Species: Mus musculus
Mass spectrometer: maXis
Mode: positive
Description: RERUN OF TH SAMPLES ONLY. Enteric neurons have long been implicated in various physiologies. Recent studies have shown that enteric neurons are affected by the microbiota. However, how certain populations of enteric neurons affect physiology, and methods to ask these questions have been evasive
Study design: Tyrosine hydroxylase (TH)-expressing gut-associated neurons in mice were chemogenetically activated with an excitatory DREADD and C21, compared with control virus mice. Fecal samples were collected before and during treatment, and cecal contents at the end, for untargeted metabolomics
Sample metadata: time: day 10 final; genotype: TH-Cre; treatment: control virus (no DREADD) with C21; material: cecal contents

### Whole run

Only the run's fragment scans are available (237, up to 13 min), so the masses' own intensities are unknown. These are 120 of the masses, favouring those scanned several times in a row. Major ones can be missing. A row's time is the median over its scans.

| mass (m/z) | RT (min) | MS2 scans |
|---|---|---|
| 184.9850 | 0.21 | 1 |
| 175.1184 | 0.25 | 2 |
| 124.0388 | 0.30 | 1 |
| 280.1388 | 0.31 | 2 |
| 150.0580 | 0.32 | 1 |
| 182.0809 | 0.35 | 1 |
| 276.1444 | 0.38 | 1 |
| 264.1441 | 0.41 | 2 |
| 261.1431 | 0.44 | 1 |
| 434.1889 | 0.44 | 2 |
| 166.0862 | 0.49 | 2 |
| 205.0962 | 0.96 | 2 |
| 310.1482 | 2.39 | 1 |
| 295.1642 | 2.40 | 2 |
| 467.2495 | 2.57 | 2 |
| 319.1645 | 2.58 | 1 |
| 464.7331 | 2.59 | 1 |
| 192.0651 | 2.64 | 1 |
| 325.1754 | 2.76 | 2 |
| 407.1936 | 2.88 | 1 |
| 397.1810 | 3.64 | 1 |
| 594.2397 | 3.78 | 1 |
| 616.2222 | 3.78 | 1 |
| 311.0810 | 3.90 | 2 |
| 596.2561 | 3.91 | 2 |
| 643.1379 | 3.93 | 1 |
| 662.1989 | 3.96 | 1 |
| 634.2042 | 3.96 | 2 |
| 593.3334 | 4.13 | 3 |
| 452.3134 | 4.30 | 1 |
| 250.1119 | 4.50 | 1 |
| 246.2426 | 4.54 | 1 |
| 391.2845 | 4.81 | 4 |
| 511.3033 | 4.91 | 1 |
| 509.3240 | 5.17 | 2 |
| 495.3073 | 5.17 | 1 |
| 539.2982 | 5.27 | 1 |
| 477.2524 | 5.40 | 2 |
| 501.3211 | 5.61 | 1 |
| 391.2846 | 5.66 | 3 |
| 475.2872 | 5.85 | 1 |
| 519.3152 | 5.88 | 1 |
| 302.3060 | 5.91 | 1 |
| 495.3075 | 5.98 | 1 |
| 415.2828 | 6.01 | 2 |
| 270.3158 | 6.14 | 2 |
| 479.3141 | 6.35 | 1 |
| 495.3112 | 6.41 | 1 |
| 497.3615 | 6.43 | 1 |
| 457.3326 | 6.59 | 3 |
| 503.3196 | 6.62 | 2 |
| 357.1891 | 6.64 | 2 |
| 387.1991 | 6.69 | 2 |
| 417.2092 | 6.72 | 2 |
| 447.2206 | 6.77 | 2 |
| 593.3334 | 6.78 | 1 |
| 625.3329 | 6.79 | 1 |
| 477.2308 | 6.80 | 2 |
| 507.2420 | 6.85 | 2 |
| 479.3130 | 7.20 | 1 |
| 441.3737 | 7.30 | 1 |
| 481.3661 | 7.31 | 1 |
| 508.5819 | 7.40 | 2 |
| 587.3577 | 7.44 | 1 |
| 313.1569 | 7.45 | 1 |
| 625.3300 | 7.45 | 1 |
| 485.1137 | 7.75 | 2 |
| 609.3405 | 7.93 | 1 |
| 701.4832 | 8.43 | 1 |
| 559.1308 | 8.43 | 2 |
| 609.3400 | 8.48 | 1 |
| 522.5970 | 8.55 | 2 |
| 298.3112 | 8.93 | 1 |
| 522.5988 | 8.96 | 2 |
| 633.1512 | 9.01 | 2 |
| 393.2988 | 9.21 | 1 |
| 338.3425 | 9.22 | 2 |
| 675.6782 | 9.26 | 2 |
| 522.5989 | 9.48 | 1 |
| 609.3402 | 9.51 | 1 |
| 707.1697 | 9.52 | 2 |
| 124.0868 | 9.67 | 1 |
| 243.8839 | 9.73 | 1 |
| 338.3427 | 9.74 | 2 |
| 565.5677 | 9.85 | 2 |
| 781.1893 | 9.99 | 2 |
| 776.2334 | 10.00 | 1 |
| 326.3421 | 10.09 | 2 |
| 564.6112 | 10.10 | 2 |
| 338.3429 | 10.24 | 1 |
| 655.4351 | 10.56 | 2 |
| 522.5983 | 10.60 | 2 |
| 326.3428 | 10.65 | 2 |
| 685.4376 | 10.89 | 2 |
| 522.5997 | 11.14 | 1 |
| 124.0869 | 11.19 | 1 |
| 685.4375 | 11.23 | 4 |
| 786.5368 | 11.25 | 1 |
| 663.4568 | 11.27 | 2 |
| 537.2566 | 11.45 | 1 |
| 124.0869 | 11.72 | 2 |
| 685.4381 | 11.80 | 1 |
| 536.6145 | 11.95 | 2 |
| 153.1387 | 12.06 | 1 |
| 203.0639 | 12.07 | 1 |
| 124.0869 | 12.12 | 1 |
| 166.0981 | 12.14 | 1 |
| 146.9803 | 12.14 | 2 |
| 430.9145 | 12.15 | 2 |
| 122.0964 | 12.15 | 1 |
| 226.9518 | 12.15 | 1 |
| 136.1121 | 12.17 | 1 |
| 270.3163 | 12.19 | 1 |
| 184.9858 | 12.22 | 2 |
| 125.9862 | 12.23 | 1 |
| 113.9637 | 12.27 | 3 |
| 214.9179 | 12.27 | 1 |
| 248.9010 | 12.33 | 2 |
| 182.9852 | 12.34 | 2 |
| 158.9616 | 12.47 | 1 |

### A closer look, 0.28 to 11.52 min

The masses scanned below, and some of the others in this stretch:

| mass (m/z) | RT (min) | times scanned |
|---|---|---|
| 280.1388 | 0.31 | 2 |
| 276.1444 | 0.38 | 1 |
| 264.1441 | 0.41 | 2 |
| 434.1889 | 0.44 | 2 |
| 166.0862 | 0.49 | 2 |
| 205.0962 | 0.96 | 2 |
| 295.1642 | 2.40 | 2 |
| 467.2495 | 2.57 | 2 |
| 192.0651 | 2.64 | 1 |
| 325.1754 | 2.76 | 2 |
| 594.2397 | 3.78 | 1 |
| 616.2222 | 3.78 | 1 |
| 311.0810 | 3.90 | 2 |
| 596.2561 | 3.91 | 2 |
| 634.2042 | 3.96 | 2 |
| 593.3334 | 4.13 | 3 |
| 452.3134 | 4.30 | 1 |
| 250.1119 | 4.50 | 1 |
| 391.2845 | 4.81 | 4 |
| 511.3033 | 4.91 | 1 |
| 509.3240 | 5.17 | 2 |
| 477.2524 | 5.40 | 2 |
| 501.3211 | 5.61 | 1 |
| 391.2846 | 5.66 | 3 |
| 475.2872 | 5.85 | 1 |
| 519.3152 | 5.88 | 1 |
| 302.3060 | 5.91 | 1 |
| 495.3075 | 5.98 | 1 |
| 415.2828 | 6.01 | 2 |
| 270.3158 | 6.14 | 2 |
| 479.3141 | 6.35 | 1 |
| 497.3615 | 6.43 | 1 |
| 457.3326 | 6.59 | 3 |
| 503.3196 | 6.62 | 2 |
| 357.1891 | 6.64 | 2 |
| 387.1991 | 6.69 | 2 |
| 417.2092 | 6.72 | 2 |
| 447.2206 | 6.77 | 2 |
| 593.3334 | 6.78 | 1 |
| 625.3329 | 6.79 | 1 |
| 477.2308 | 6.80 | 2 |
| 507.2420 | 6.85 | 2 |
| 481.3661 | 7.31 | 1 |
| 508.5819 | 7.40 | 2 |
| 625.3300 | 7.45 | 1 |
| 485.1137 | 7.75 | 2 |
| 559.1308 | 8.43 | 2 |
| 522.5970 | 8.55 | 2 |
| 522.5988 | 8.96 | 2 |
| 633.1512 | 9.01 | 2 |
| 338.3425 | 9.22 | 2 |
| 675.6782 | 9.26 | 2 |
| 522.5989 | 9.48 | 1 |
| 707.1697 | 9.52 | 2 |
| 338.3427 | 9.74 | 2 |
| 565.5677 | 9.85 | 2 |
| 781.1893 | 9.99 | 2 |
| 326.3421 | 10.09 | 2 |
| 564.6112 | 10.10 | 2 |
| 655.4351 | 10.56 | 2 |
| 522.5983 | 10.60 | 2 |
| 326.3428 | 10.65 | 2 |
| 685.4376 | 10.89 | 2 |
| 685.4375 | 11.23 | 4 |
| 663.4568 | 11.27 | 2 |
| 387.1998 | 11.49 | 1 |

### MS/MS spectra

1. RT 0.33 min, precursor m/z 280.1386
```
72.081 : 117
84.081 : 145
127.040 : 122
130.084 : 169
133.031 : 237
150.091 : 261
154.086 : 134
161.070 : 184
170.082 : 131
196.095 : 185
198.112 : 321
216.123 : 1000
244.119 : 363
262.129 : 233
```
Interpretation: Likely formula C11H21NO7 ([M+H]+, ion C11H22NO7+). Estimated probability 0.92. Class: Carboxylic acids and derivatives.
Candidates for C11H21NO7 [M+H]+, with the chance of each:
  0.22 CC(C)C(NCC(=O)C(O)C(O)C(O)CO)C(=O)O
  0.20 N-(1-Deoxy-1-fructosyl)valine, CC(C)C(NCC1(O)OC(CO)C(O)C1O)C(=O)O
  0.19 N-(1-deoxy-fructopyranos-1-yl)-valine betaine, CC(C)C(NCC1(O)OCC(O)C(O)C1O)C(=O)O
  0.08 CC(C)C(NC(C=O)C(O)C(O)C(O)CO)C(=O)O
  0.31 other

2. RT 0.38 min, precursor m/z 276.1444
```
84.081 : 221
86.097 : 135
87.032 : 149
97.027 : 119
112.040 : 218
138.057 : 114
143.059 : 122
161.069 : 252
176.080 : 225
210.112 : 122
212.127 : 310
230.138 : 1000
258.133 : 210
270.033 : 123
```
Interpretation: Fragments: 230.138 C11H20NO4+, 212.127 C11H18NO3+, 84.081 C5H10N+. Composition C12H22NO6+; not identified further. Estimated probability 0.98.

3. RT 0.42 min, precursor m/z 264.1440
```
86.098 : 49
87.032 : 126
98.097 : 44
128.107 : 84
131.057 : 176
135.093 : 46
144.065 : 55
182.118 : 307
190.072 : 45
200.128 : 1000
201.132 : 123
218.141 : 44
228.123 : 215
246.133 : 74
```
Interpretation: Fragment formulas: 228.123 C11H18NO4+, 200.128 C10H18NO3+, 182.118 C10H16NO2+, 128.107 C7H14NO+. Likely formula C11H21NO6 ([M+H]+, ion C11H22NO6+). Estimated probability 0.98.
Candidates for C11H21NO6 [M+H]+, with the chance of each:
  0.19 CC(C)CC(NCC(=O)C(O)C(O)CO)C(=O)O
  0.16 CC(C)CC(NCC1(O)OCC(O)C1O)C(=O)O (in silico)
  0.65 other

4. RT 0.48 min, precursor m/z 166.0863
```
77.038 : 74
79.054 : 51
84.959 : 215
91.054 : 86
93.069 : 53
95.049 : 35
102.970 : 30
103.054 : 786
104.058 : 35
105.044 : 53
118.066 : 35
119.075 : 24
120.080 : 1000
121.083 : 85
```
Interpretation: Phenylalanine, C9H11NO2, [M+H]+, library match (level 2). SMILES NC(Cc1ccccc1)C(=O)O

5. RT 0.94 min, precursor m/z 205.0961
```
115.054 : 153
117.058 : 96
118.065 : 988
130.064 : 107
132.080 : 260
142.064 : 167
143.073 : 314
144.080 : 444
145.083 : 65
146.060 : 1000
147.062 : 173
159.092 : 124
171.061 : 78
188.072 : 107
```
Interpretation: Assigned product ions: 146.060 C9H8NO+, 144.080 C10H10N+, 118.065 C8H8N+. [M+H]+, C11H12N2O2, NC(Cc1c[nH]c2ccccc12)C(=O)O, Tryptophan [level 2] Regioisomers cannot be ruled out by MS2.

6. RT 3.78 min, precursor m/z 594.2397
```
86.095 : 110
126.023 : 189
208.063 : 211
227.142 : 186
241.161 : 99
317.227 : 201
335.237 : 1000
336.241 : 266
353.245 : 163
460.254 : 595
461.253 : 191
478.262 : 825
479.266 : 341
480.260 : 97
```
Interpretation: Fragment formulas: 461.253 C23H41O7S+, 208.063 C7H14NO4S+. Likely formula C26H43NO10S2 ([M+H]+, ion C26H44NO10S2+). Estimated probability 0.84.
Candidates for C26H43NO10S2 [M+H]+, with the chance of each:
  0.04 CC(CCC(=O)NCCS(=O)(=O)O)C1CCC2C3C(=O)CC4CC(OS(=O)(=O)O)CCC4(C)C3CC(O)C12C (in silico)
  0.03 CC(CCC(=O)NCCS(=O)(=O)O)C1CCC2C3C(OS(=O)(=O)O)CC4CC(=O)CCC4(C)C3CC(O)C12C (in silico)
  0.03 CC(CCC(=O)NCCS(=O)(=O)O)C1CCC2C3C(O)CC4CC(=O)CCC4(C)C3CC(OS(=O)(=O)O)C12C (in silico)
  0.90 other

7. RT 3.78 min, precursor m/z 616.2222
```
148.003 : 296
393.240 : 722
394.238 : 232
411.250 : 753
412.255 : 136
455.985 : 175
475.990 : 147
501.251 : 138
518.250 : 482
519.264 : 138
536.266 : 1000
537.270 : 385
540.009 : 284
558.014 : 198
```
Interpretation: Comes out with scan 6, and together they fit one molecule, C26H43NO10S2, as [M+H]+ there and [M+Na]+ here. The ion is then C26H43NNaO10S2+.

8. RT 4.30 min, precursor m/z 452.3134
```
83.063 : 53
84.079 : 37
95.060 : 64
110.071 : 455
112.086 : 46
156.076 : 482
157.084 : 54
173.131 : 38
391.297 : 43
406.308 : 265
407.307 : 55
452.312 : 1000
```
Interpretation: Assigned product ions: 406.308 C23H40N3O3+, 156.076 C6H10N3O2+, 112.086 C5H10N3+, 110.071 C5H8N3+, 95.060 C5H7N2+. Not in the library, but it fragments like *NC(Cc1ncc[nH]1)C(=O)O with * = one 18:2 acyl chain offset by +34.0055 = +H2O2. Formula C24H41N3O5, [M+H]+. Most simply two hydroxyls across a double bond, position undetermined. The link is tentative.

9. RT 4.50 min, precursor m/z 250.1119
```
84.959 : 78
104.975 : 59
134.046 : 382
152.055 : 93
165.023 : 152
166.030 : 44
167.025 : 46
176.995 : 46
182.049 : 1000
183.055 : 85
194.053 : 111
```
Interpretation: Fragments: 182.049 C6H8N5S+, 165.023 C6H5N4S+, 134.046 C5H4N5+. Likely formula C11H15N5S ([M+H]+, ion C11H16N5S+). Estimated probability 0.97.
Candidates for C11H15N5S [M+H]+, with the chance of each:
  0.34 N-(3-methylbut-2-enyl)-2-methylsulfanyl-7H-purin-6-amine, CSc1nc(NCC=C(C)C)c2[nH]cnc2n1
  0.66 other

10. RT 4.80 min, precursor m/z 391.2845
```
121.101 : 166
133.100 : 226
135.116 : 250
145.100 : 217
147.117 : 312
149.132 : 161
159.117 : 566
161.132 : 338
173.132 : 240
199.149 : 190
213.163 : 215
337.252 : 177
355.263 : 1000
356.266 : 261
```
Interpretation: Fragment formulas: 355.263 C24H35O2+, 161.132 C12H17+, 159.117 C12H15+. Likely formula C24H38O4 ([M+H]+, ion C24H39O4+). Estimated probability 0.81.
Candidates, with the chance of each:
  0.16 CC(CCC(=O)O)C1CCC2C3CC(=O)C4CC(O)CCC4(C)C3CCC12C as [M+H]+
  0.06 3beta,7beta-Dihydroxychol-5-en-24-oic Acid, CC(CCC(=O)O)C1CCC2C3C(O)C=C4CC(O)CCC4(C)C3CCC12C as [M+H]+
  0.04 Muricholic acid, CC(CCC(=O)O)C1CCC2C3C(O)C(O)C4CC(O)CCC4(C)C3CCC12C as [M+H-H2O]+
  0.04 12alpha-hydroxy-3-oxo-5beta-cholan-24-oate, CC(CCC(=O)O)C1CCC2C3CCC4CC(=O)CCC4(C)C3CC(O)C12C as [M+H]+
  0.70 other

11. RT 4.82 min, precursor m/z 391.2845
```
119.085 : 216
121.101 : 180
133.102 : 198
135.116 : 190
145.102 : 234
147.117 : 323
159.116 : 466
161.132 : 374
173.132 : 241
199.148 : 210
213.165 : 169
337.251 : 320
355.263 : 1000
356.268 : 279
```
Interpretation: Fragment formulas: 355.263 C24H35O2+, 161.132 C12H17+, 159.116 C12H15+, 147.117 C11H15+. Likely formula C24H38O4 ([M+H]+, ion C24H39O4+). Estimated probability 0.81.
Candidates, with the chance of each:
  0.16 CC(CCC(=O)O)C1CCC2C3CC(=O)C4CC(O)CCC4(C)C3CCC12C as [M+H]+
  0.06 3beta,7beta-Dihydroxychol-5-en-24-oic Acid, CC(CCC(=O)O)C1CCC2C3C(O)C=C4CC(O)CCC4(C)C3CCC12C as [M+H]+
  0.04 Muricholic acid, CC(CCC(=O)O)C1CCC2C3C(O)C(O)C4CC(O)CCC4(C)C3CCC12C as [M+H-H2O]+
  0.04 12alpha-hydroxy-3-oxo-5beta-cholan-24-oate, CC(CCC(=O)O)C1CCC2C3CCC4CC(=O)CCC4(C)C3CC(O)C12C as [M+H]+
  0.70 other

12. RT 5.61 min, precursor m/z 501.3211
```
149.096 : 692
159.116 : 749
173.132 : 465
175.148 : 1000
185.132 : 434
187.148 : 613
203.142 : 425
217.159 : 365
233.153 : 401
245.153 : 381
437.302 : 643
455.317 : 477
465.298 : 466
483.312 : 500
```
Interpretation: Peaks explained: 483.312 C30H43O5+, 437.302 C29H41O3+, 187.148 C14H19+, 175.148 C13H19+, 159.116 C12H15+, 149.096 C10H13O+. Composition C30H45O6+; not identified further. Estimated probability 1.00.

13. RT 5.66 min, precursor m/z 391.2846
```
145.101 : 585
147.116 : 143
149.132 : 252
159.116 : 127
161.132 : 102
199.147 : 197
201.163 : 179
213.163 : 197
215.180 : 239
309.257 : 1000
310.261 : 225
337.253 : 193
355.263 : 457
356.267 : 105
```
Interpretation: C24H38O4, seen as [M+H]+. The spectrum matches 12-Ketolithocholic acid, CC(CCC(=O)O)C1CCC2C3CCC4CC(O)CCC4(C)C3CC(=O)C12C (MSI level 2). Isomers are not excluded.

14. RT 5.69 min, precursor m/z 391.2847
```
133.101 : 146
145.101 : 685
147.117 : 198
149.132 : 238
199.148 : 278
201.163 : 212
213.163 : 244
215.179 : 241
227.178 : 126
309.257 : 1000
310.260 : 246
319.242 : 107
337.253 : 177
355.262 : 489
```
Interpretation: 12-Ketolithocholic acid, C24H38O4, [M+H]+, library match (level 2). SMILES C(CC(=O)O)C(C)C1CCC2C3CCC4CC(O)CCC4(C)C3CC(=O)C12C

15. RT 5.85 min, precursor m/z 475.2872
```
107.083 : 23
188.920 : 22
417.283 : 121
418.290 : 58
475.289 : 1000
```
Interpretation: [M+Na]+ of C22H44O9; best candidate, uncertain: CCCCCCCCOCCOCCOCCOCCOCCOCCOCC(=O)O. A better scan would help confirm this. Estimated probability 0.57.
Candidates for C22H44O9 [M+Na]+, with the chance of each:
  0.57 CCCCCCCCOCCOCCOCCOCCOCCOCCOCC(=O)O
  0.43 other

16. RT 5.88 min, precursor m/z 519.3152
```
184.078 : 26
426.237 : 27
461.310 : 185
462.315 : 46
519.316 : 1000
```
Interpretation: [M+Na]+ of C24H48O10; best candidate, uncertain: CCCCCCCCOCCOCCOCCOCCOCCOCCOCCOCC(=O)O. A better scan would help confirm this. Estimated probability 0.54.
Candidates for C24H48O10 [M+Na]+, with the chance of each:
  0.54 CCCCCCCCOCCOCCOCCOCCOCCOCCOCCOCC(=O)O
  0.46 other

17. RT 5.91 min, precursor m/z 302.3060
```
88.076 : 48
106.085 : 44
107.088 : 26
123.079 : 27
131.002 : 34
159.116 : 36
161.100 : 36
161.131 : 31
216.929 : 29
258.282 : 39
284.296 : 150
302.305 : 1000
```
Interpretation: Neutral losses: H2O to 284.296. Composition C18H40NO2+; not identified further.

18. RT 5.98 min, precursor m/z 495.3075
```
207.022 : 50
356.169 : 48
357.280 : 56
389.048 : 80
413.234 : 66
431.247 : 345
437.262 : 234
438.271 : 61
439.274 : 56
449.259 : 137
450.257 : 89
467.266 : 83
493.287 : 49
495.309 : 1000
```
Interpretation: Ion formula probably C29H44NaO5+. Another ion of the same compound would help confirm this.

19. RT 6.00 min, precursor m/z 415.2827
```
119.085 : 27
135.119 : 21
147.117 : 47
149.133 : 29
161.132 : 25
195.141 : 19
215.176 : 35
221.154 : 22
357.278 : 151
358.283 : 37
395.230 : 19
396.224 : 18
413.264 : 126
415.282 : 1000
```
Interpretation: [M+Na]+ of C24H40O4: Deoxycholic acid, CC(CCC(=O)O)C1CCC2C3CCC4CC(O)CCC4(C)C3CC(O)C12C, or an isomer much like it. Estimated probability 0.91. Class: Steroids and steroid derivatives.
Candidates for C24H40O4 [M+Na]+, with the chance of each:
  0.44 Deoxycholic acid, CC(CCC(=O)O)C1CCC2C3CCC4CC(O)CCC4(C)C3CC(O)C12C
  0.06 CC(CCC(=O)O)C1CCC2C3CCC4CC(O)CCC4(C)C3C(O)CC12C
  0.05 ChenoDeoxyCholic acid, CC(CCC(=O)O)C1CCC2C3C(O)CC4CC(O)CCC4(C)C3CCC12C
  0.03 CC(CCC(=O)O)C1CC(O)C2C3CCC4CC(O)CCC4(C)C3CCC12C
  0.03 Avideoxycholic acid, CC(CCC(=O)O)C1C(O)CC2C3CCC4CC(O)CCC4(C)C3CCC21C
  0.39 other

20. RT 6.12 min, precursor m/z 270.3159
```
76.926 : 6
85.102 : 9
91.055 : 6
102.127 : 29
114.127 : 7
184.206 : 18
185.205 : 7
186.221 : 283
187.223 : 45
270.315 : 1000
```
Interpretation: Composition C18H40N+; not identified further. Estimated probability 1.00.

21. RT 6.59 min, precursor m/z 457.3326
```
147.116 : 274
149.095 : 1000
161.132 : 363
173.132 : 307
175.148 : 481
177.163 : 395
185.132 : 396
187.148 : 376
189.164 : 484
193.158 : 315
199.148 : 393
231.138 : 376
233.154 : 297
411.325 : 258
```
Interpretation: Likely formula C29H44O4 ([M+H]+, ion C29H45O4+). Estimated probability 0.85.
Candidates for C29H44O4 [M+H]+, with the chance of each:
  0.11 30-Norhederagenin, C=C1CCC2(C(=O)O)CCC3(C)C(=CCC4C5(C)CCC(O)C(C)(CO)C5CCC43C)C2C1
  0.04 CC(C)=CCCC1=C2C(CC3(C)C2CC(O)C2C4(C)CCC(O)C(C)C4CCC23C)OC1=O
  0.85 other

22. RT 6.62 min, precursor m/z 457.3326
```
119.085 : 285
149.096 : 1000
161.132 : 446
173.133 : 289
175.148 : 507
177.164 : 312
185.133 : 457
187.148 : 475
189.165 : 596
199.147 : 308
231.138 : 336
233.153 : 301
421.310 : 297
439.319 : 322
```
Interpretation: Likely formula C29H44O4 ([M+H]+, ion C29H45O4+). Estimated probability 0.85.
Candidates for C29H44O4 [M+H]+, with the chance of each:
  0.11 30-Norhederagenin, C=C1CCC2(C(=O)O)CCC3(C)C(=CCC4C5(C)CCC(O)C(C)(CO)C5CCC43C)C2C1
  0.04 CC(C)=CCCC1=C2C(CC3(C)C2CC(O)C2C4(C)CCC(O)C(C)C4CCC23C)OC1=O
  0.85 other

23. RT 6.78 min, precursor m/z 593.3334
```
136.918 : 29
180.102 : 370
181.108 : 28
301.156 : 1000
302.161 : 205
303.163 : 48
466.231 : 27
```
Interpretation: Composition C33H45N4O6+; not identified further. Estimated probability 1.00. Class: Tetrapyrroles and derivatives.

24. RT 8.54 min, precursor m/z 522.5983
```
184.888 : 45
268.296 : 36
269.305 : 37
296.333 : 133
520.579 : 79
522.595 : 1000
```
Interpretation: Composition C36H76N+; not identified further. Estimated probability 0.93.
Candidates for C36H76N [M]+, with the chance of each:
  0.05 didecyl(dioctyl)azanium, CCCCCCCCCC[N+](CCCCCCCC)(CCCCCCCC)CCCCCCCCCC
  0.04 hexadecyl-dimethyl-octadecylazanium, CCCCCCCCCCCCCCCCCC[N+](C)(C)CCCCCCCCCCCCCCCC
  0.04 diethyl(dihexadecyl)azanium, CCCCCCCCCCCCCCCC[N+](CC)(CC)CCCCCCCCCCCCCCCC
  0.87 other

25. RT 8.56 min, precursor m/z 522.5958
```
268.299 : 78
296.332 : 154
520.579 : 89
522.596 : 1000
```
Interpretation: Fragments: 296.332 C20H42N+, 268.299 C18H38N+. Composition C36H76N+; not identified further. Estimated probability 0.98.

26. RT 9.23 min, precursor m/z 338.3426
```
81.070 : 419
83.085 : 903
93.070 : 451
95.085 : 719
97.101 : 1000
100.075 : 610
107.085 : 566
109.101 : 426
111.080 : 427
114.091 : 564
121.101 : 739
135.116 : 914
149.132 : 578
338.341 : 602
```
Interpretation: Assigned product ions: 135.116 C10H15+, 121.101 C9H13+, 97.101 C7H13+, 83.085 C6H11+. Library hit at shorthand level: FA 22:1 amide | C22H43NO | [M+H]+.

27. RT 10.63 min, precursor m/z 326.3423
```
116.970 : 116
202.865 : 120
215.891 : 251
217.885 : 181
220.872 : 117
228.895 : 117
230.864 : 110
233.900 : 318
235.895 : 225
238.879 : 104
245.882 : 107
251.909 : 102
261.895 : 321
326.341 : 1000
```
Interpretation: Not annotated.

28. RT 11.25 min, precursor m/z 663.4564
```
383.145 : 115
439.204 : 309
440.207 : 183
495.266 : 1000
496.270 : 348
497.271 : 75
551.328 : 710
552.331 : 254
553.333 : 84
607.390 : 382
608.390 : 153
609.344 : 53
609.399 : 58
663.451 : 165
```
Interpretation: Peaks explained: 551.328 C34H48O4P+, 495.266 C30H40O4P+. [M+H]+, C42H63O4P, CC(C)(C)c1ccc(OP(=O)(Oc2ccc(C(C)(C)C)cc2C(C)(C)C)Oc2ccc(C(C)(C)C)cc2C(C)(C)C)c(C(C)(C)C)c1, Tris(2,4-di-tert-butylphenyl)phosphate [level 2] A positional isomer or stereoisomer could give the same spectrum.

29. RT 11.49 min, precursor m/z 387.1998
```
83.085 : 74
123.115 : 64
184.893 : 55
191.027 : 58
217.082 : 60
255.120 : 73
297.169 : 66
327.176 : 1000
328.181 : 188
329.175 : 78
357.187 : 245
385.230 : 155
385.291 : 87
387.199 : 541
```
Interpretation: Neutral losses: CH2O to 357.187, C2H4O2 to 327.176. Fragments with one fitting formula: 83.085 C6H11+.

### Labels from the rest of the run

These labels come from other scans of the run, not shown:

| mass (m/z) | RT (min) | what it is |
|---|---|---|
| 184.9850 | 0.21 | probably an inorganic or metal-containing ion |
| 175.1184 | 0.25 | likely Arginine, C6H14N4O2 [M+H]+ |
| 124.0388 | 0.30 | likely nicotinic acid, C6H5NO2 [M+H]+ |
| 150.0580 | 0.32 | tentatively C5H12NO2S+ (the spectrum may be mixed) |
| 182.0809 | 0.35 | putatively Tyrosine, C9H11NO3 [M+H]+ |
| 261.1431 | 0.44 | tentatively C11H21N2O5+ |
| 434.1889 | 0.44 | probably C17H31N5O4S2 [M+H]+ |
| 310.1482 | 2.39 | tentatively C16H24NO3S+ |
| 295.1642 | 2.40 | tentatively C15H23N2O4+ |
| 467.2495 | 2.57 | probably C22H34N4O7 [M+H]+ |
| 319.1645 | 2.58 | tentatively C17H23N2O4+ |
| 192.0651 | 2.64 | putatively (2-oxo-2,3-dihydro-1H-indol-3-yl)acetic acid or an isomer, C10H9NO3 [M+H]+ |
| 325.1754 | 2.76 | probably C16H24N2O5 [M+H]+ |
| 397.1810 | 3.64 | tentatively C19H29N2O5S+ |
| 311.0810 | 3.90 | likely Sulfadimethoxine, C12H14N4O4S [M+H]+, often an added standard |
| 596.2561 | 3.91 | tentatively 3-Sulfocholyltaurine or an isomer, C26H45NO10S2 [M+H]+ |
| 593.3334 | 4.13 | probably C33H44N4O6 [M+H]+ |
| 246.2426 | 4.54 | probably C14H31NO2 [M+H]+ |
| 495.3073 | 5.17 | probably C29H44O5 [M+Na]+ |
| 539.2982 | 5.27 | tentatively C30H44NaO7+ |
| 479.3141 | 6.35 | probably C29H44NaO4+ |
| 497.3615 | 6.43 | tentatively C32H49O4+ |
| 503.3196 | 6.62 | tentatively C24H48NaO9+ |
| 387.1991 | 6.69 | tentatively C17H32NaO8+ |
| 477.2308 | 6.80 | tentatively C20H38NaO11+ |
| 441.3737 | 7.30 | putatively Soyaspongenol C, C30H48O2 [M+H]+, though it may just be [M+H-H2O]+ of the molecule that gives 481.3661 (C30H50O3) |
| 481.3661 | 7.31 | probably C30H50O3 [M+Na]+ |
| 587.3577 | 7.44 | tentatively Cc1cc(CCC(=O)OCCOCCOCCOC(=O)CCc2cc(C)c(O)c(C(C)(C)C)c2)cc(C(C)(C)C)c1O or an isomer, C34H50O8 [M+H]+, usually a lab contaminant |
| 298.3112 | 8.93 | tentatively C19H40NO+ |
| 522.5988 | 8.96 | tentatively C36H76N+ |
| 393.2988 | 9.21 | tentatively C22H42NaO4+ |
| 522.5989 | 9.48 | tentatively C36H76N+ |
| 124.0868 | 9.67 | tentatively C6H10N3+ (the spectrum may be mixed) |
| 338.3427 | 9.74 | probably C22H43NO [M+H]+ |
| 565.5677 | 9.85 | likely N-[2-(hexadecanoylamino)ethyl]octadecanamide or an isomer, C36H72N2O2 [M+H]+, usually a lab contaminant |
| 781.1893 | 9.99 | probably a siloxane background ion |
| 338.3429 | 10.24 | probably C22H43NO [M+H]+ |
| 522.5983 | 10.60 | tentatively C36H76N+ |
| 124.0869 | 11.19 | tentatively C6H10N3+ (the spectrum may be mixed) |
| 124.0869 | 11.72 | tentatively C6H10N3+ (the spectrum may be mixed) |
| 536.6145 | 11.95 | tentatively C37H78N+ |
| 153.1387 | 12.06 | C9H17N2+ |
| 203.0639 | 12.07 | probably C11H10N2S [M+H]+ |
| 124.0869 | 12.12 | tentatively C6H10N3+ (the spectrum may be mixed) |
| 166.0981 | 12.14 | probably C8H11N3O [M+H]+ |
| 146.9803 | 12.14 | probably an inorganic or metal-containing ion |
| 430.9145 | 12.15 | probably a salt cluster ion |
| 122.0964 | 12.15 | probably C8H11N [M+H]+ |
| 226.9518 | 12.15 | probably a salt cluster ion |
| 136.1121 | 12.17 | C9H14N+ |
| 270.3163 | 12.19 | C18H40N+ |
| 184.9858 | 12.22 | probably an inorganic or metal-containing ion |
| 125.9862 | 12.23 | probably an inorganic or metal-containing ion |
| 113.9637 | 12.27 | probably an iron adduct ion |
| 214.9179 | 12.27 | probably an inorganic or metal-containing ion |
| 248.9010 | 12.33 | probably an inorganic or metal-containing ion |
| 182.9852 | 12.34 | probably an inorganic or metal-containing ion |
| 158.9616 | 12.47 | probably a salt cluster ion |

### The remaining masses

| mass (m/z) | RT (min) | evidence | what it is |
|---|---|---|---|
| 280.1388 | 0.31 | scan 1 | probably C11H21NO7 [M+H]+ |
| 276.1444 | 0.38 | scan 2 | C12H22NO6+ |
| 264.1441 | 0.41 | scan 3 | probably C11H21NO6 [M+H]+ |
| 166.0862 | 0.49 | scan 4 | putatively Phenylalanine, C9H11NO2 [M+H]+ |
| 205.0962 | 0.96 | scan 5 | putatively Tryptophan, C11H12N2O2 [M+H]+ |
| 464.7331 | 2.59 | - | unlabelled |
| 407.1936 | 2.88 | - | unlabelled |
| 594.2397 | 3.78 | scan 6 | probably C26H43NO10S2 [M+H]+ |
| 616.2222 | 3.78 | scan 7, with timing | probably [M+Na]+ of the molecule that gives 594.2397 (C26H43NO10S2) |
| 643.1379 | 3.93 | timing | probably [2M+Na]+ of the molecule that gives 311.0810 (likely Sulfadimethoxine), often an added standard |
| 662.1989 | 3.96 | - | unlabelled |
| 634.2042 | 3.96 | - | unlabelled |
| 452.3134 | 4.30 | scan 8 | probably C24H41N3O5 [M+H]+ |
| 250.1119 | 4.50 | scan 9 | probably C11H15N5S [M+H]+ |
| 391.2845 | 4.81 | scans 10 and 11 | probably C24H38O4 [M+H]+ |
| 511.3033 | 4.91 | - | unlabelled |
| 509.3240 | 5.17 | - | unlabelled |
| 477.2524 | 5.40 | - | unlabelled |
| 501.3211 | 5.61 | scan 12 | C30H45O6+ |
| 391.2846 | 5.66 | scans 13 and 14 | putatively 12-Ketolithocholic acid, C24H38O4 [M+H]+ |
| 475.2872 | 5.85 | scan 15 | tentatively CCCCCCCCOCCOCCOCCOCCOCCOCCOCC(=O)O, C22H44O9 [M+Na]+, usually a lab contaminant |
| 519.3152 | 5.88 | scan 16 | tentatively CCCCCCCCOCCOCCOCCOCCOCCOCCOCCOCC(=O)O, C24H48O10 [M+Na]+, usually a lab contaminant |
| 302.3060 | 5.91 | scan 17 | probably C18H40NO2+ |
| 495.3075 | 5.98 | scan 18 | tentatively C29H44NaO5+ |
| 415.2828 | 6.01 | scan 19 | Deoxycholic acid or an isomer, C24H40O4 [M+Na]+ |
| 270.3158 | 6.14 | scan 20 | C18H40N+ |
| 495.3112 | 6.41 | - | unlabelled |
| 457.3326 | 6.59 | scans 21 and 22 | probably C29H44O4 [M+H]+ |
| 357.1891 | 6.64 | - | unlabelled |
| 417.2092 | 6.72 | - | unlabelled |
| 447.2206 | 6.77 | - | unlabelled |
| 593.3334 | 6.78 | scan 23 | C33H45N4O6+ |
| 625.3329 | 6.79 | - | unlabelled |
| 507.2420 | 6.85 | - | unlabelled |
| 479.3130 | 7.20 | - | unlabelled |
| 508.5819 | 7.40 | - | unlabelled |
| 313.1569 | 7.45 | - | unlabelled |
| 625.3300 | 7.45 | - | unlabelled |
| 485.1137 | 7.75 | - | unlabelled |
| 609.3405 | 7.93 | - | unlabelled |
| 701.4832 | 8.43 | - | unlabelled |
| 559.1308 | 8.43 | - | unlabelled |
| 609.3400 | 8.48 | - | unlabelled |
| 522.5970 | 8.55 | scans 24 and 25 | C36H76N+ |
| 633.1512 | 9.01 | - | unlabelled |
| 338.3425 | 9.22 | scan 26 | putatively FA 22:1 amide, C22H43NO [M+H]+, usually a lab contaminant |
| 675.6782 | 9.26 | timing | probably [2M+H]+ of the molecule that gives 338.3425 (putatively FA 22:1 amide), usually a lab contaminant |
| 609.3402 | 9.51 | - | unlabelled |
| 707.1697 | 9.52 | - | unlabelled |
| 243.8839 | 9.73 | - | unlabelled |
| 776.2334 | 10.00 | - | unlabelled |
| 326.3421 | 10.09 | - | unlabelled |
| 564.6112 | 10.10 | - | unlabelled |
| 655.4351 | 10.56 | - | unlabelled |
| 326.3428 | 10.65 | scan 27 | unlabelled |
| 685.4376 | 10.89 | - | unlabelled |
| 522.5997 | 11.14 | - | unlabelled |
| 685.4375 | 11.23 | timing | probably [M+Na]+ of the molecule that gives 663.4568 (putatively Tris(2,4-di-tert-butylphenyl)phosphate), usually a lab contaminant |
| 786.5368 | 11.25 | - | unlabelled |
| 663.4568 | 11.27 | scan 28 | putatively Tris(2,4-di-tert-butylphenyl)phosphate, C42H63O4P [M+H]+, usually a lab contaminant |
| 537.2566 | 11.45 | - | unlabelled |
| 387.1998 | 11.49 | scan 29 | unlabelled |
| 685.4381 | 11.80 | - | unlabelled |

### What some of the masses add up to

- At 3.78 min, 2 masses probably come from one molecule, C26H43NO10S2: 594.2397 [M+H]+ and 616.2222 [M+Na]+.
- At 3.90 min, 2 masses probably come from one molecule, likely Sulfadimethoxine (C12H14N4O4S), often an added standard: 311.0810 [M+H]+ and 643.1379 [2M+Na]+.
- At 9.22 min, 2 masses probably come from one molecule, putatively FA 22:1 amide (C22H43NO), usually a lab contaminant: 338.3425 [M+H]+ and 675.6782 [2M+H]+.
- At 11.27 min, 2 masses probably come from one molecule, putatively Tris(2,4-di-tert-butylphenyl)phosphate (C42H63O4P), usually a lab contaminant: 663.4568 [M+H]+ and 685.4375 [M+Na]+.